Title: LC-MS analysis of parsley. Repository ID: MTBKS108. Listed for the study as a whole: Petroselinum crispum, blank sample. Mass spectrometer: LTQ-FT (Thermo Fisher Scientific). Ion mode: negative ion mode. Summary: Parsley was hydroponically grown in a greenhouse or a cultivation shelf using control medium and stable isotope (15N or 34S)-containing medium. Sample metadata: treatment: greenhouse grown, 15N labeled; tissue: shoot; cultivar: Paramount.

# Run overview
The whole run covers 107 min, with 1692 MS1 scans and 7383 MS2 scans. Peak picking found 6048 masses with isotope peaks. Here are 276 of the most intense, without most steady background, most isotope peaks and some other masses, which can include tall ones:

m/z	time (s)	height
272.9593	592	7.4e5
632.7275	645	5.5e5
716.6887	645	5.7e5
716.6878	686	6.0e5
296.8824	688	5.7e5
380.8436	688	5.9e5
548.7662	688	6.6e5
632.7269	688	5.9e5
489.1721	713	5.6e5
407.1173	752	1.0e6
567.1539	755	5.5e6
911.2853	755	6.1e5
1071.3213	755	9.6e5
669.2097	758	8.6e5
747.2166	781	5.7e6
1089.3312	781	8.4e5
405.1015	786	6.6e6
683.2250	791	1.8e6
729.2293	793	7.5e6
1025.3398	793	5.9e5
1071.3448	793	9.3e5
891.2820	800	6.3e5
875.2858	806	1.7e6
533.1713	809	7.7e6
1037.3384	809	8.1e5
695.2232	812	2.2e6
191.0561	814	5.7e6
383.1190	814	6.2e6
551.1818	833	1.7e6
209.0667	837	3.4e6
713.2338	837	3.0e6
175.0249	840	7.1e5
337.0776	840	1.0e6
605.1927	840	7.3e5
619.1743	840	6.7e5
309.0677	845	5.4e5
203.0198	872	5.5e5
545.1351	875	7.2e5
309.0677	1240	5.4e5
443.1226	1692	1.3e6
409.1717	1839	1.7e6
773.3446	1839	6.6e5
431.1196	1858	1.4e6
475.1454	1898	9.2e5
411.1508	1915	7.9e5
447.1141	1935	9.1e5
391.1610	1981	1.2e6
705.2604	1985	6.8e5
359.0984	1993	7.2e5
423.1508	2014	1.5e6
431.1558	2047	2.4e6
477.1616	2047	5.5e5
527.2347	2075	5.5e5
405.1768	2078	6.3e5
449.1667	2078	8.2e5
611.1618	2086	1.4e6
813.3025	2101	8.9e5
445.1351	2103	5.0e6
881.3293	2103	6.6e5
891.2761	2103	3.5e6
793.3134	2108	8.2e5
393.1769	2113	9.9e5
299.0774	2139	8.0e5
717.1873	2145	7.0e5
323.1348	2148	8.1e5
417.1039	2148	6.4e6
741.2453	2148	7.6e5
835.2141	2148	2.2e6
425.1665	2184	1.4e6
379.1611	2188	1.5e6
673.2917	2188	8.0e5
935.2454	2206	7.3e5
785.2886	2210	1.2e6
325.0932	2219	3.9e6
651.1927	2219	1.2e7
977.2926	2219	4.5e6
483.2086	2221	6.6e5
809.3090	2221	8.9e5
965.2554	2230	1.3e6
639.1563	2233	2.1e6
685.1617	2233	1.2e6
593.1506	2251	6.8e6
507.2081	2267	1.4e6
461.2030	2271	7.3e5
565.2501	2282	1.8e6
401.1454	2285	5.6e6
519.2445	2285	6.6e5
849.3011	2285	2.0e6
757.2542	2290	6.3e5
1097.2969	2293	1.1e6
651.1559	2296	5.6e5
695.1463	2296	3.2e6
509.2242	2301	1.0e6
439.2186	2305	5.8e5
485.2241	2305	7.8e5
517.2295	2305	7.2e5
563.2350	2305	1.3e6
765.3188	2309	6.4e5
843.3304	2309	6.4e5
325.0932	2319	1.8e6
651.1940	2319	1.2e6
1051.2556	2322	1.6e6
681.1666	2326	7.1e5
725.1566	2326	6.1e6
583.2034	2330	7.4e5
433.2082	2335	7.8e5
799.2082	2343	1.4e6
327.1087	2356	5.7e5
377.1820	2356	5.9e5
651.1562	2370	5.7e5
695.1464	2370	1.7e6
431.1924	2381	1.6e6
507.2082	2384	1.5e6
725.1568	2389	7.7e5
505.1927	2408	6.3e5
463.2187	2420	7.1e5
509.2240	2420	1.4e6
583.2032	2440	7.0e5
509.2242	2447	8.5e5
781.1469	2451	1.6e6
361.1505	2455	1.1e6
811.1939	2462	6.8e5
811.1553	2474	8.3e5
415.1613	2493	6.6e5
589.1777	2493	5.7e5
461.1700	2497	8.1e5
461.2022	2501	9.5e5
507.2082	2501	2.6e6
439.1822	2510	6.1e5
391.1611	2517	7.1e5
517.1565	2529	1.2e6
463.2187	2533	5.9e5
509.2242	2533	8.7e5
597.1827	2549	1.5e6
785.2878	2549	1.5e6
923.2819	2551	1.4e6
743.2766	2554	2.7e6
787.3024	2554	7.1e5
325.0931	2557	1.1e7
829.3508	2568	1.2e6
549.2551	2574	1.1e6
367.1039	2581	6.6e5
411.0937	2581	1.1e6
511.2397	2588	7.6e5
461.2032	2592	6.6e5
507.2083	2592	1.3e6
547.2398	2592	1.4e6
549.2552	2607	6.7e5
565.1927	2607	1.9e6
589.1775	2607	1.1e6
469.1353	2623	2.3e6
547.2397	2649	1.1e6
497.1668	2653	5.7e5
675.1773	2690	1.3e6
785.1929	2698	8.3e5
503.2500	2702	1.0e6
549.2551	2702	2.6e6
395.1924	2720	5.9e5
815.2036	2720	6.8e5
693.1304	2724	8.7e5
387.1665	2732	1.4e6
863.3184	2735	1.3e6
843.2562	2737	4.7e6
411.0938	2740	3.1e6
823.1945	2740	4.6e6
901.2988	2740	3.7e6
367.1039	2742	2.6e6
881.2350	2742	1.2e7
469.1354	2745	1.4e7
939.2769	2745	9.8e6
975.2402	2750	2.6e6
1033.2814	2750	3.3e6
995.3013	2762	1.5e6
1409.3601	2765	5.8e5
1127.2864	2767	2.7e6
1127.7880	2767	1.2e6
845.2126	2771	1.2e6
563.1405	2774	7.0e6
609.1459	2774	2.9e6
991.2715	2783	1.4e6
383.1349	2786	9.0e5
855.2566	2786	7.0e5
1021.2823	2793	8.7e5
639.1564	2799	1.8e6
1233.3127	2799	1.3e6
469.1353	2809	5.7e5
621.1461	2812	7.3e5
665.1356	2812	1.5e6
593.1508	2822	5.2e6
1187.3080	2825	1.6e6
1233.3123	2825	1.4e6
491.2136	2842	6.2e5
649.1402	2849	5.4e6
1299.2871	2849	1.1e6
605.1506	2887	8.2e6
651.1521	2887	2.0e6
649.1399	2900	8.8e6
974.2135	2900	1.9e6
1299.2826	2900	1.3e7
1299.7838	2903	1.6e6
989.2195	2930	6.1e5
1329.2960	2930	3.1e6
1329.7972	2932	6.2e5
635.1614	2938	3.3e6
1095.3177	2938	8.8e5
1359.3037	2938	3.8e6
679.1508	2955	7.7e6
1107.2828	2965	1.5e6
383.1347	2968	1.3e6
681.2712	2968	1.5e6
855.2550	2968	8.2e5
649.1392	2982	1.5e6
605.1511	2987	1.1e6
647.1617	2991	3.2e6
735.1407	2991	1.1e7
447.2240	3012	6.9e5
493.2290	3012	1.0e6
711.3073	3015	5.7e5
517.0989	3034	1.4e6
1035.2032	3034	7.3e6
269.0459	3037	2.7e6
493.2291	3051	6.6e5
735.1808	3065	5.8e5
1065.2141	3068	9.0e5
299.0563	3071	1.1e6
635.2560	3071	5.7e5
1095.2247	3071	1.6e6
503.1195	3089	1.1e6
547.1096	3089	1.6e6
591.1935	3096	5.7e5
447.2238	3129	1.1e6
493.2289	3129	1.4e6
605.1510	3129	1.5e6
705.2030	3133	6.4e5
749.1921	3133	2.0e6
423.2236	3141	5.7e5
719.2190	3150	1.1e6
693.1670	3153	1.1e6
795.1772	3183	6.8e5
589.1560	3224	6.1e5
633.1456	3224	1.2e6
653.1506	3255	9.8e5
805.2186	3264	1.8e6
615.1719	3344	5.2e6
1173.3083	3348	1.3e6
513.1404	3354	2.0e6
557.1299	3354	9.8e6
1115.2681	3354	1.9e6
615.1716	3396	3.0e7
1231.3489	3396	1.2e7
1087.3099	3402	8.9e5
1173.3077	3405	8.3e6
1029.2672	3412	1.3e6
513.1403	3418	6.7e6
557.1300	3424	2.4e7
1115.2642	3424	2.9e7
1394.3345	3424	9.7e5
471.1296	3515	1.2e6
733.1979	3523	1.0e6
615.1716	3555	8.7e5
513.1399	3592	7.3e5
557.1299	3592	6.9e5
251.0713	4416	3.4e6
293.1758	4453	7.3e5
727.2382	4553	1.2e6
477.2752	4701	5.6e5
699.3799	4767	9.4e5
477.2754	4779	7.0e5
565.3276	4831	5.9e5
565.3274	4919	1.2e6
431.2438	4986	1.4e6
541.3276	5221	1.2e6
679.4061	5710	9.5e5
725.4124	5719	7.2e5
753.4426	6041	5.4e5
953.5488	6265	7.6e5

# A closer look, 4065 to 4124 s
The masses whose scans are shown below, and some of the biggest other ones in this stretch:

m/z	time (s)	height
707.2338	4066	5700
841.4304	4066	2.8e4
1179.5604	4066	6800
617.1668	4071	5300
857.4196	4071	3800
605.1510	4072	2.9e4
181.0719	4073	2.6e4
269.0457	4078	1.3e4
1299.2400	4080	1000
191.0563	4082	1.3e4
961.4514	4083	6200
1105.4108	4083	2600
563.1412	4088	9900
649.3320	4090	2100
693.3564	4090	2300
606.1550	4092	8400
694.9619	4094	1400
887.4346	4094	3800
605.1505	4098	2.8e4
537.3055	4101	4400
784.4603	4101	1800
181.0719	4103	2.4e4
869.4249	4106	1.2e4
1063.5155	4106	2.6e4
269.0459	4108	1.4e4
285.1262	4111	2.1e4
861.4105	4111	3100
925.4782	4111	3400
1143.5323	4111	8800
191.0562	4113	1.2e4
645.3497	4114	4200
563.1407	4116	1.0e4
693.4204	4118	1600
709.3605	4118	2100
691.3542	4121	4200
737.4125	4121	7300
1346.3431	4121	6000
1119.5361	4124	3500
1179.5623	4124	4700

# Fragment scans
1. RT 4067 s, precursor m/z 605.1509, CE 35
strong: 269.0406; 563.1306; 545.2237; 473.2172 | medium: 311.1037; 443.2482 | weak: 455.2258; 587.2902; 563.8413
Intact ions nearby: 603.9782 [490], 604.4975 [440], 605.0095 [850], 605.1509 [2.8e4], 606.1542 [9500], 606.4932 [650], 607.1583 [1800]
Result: Ion formula probably C28H29O15-. A better scan would help confirm this. Much of the strong signal is not assigned to this ion.

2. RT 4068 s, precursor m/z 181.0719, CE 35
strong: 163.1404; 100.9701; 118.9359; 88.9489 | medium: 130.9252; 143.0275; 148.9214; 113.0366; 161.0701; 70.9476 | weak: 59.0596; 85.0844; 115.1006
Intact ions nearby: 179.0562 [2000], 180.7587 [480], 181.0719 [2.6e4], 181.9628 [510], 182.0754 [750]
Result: Ion formula probably C6H13O6-. A better scan would help confirm this. Much of the strong signal is not assigned to this ion.

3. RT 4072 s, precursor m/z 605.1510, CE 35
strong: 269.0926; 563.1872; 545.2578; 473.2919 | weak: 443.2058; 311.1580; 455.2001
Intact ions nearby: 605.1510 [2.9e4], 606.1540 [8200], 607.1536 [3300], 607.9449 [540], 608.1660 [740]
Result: Ion formula probably C28H29O15-. A better scan would help confirm this. Much of the strong signal is not assigned to this ion.

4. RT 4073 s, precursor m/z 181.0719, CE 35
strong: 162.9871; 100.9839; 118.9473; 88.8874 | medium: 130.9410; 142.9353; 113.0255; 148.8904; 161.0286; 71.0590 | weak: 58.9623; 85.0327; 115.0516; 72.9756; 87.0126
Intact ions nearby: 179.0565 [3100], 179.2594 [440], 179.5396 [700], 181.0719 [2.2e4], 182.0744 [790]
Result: Ion formula probably C6H13O6-. Much of the strong signal is not assigned to this ion.

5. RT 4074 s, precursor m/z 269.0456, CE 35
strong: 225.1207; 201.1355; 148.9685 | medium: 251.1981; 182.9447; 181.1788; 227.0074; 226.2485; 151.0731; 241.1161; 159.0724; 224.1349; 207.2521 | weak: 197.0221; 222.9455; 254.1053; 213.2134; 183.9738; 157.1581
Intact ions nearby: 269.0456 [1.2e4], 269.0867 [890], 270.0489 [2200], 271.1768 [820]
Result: Ion formula probably C15H9O5-. Much of the strong signal is not assigned to this ion.

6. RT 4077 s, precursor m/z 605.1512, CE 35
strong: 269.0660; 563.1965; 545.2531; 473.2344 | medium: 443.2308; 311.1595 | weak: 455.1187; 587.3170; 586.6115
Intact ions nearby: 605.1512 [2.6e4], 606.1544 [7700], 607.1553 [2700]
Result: Ion formula probably C28H29O15-. Much of the strong signal is not assigned to this ion.

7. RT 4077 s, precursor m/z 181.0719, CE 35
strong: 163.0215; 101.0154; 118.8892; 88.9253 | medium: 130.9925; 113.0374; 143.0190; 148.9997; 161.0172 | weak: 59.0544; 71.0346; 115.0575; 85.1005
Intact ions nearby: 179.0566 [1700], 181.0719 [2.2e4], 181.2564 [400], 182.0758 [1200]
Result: Ion formula probably C6H13O6-. A better scan would help confirm this. Much of the strong signal is not assigned to this ion.

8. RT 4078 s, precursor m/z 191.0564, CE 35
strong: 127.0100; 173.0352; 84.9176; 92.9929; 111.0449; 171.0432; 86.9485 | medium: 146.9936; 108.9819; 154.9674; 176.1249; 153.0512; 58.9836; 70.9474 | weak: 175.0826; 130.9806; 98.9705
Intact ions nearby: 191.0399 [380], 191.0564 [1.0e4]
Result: Ion formula probably C7H11O6-. A better scan would help confirm this. Much of the strong signal is not assigned to this ion.

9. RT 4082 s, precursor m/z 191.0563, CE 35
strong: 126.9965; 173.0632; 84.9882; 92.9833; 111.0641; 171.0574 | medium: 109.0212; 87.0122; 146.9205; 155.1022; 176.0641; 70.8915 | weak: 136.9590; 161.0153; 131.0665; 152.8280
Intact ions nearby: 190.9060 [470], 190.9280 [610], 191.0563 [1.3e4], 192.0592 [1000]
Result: Ion formula probably C7H11O6-. A better scan would help confirm this. Much of the strong signal is not assigned to this ion.

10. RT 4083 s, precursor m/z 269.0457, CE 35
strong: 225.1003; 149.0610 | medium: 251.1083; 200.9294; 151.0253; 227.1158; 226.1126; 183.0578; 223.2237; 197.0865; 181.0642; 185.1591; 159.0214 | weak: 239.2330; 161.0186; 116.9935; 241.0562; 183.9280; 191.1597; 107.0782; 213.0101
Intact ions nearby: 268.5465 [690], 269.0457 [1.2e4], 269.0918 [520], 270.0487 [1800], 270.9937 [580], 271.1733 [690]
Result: Ion formula probably C15H9O5-. Much of the strong signal is not assigned to this ion.

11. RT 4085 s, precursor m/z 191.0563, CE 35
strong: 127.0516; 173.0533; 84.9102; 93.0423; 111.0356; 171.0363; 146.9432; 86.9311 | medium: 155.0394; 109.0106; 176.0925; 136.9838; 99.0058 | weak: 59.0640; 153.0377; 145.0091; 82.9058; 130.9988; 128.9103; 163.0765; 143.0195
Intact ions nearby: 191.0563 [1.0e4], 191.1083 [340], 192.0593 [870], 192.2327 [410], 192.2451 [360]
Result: Ion formula probably C7H11O6-. A better scan would help confirm this. Much of the strong signal is not assigned to this ion.

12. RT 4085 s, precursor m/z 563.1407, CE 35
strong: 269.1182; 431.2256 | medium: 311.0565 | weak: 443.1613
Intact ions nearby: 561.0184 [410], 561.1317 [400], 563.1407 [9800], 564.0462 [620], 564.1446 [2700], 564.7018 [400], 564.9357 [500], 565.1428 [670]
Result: C26H27O14-; most likely C26H28O14 as [M-H]-. No structure assigned. A better scan would help confirm this.
Peak assignments:
311.0565 C17H11O6-
269.1182 C17H17O3-

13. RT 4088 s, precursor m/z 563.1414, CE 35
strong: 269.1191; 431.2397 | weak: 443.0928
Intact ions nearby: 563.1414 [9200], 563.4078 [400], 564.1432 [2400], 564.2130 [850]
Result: Ion formula probably C26H27O14-. A better scan would help confirm this.
Peak assignments:
269.1191 C17H17O3-

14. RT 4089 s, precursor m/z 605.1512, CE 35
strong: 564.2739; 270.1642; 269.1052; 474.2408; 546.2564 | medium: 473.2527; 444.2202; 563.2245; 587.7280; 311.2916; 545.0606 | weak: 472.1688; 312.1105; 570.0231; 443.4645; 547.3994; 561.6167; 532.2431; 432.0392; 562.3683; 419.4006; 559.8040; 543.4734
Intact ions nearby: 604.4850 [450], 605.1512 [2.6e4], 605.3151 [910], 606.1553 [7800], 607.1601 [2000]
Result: Ion formula probably C28H29O15-. A better scan would help confirm this. Much of the strong signal is not assigned to this ion.

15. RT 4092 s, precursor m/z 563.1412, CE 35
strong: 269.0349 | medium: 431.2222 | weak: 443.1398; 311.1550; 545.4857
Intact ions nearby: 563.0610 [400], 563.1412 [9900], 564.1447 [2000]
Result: Composition C26H27O14-; not identified further. A better scan would help confirm this. Much of the strong signal is not assigned to this ion.

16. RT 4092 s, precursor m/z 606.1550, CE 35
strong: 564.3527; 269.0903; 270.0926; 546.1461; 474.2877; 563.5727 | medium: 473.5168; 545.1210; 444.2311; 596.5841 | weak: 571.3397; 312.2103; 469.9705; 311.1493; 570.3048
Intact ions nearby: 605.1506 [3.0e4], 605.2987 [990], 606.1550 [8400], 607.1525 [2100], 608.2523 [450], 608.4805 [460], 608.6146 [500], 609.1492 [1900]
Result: Ion formula probably C28H29O15-. The selected precursor is its M+1 isotope peak.

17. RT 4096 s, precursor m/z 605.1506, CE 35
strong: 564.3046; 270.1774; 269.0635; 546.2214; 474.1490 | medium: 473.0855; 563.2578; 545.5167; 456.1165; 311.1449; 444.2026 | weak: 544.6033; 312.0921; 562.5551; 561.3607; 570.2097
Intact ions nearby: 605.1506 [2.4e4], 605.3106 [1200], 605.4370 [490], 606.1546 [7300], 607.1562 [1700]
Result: Ion formula probably C28H29O15-. A better scan would help confirm this. Much of the strong signal is not assigned to this ion.

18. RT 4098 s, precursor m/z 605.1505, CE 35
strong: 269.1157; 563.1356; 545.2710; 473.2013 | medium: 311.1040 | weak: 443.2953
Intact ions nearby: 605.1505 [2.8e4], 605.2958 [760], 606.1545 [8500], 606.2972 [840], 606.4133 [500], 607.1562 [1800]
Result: Ion formula probably C28H29O15-. A better scan would help confirm this.

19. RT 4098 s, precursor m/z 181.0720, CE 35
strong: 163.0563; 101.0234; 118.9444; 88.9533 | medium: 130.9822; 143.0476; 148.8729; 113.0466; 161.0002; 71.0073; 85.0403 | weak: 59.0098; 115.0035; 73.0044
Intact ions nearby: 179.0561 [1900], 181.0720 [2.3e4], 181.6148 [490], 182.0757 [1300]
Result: Composition C6H13O6-; not identified further. Much of the strong signal is not assigned to this ion.

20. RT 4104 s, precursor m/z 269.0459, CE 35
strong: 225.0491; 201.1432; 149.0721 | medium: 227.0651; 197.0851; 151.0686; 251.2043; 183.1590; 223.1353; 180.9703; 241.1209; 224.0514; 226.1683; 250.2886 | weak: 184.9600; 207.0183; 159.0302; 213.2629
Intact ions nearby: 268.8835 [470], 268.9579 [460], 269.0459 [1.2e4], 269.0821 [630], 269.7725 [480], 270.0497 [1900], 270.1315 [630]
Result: Ion formula probably C15H9O5-. A better scan would help confirm this. Much of the strong signal is not assigned to this ion.

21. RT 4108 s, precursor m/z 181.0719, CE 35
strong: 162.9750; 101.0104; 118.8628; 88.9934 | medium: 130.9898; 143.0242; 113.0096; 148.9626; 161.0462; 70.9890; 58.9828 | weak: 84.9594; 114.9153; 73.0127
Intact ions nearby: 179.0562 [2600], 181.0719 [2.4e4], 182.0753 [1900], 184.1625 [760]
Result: Ion formula probably C6H13O6-. Much of the strong signal is not assigned to this ion.

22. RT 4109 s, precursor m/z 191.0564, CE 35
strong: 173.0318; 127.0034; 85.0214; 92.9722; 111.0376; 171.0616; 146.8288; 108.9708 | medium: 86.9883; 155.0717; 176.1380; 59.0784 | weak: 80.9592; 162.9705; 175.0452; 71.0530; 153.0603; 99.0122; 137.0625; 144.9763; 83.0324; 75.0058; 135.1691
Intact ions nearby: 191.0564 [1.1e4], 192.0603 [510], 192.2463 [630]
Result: Ion formula probably C7H11O6-. Much of the strong signal is not assigned to this ion.

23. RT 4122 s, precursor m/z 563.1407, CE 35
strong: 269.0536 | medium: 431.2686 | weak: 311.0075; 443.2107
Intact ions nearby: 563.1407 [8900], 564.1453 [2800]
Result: Composition C26H27O14-; not identified further. A better scan would help confirm this.

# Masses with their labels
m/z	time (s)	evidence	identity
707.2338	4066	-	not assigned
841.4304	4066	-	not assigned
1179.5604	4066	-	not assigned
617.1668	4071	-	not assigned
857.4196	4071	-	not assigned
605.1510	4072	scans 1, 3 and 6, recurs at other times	tentatively C28H29O15- (the spectrum may be mixed) (perhaps background, or a peak's tail)
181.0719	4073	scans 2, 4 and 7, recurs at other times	tentatively C6H13O6- (the spectrum may be mixed) (perhaps background, or a peak's tail)
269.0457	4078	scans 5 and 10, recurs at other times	tentatively C15H9O5- (the spectrum may be mixed) (perhaps background, or a peak's tail)
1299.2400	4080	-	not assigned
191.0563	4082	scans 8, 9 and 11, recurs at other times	tentatively C7H11O6- (the spectrum may be mixed) (perhaps background, or a peak's tail)
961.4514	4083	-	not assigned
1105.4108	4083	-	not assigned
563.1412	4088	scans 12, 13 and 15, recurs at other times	probably C26H28O14 [M-H]- (perhaps background, or a peak's tail)
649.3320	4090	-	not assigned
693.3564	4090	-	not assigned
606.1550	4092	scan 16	perhaps an isotope peak of C28H29O15-
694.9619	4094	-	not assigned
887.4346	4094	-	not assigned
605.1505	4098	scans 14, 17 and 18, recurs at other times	tentatively C28H29O15- (the spectrum may be mixed) (perhaps background, or a peak's tail)
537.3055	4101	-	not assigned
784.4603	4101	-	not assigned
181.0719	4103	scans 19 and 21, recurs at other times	probably C6H13O6- (the spectrum may be mixed) (perhaps background, or a peak's tail)
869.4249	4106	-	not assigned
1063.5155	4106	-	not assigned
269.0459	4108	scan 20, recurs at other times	tentatively C15H9O5- (the spectrum may be mixed) (perhaps background, or a peak's tail)
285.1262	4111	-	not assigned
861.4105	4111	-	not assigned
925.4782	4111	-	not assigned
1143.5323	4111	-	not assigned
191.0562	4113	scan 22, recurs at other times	tentatively C7H11O6- (the spectrum may be mixed) (perhaps background, or a peak's tail)
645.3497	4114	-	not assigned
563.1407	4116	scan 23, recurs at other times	probably C26H27O14- (perhaps background, or a peak's tail)
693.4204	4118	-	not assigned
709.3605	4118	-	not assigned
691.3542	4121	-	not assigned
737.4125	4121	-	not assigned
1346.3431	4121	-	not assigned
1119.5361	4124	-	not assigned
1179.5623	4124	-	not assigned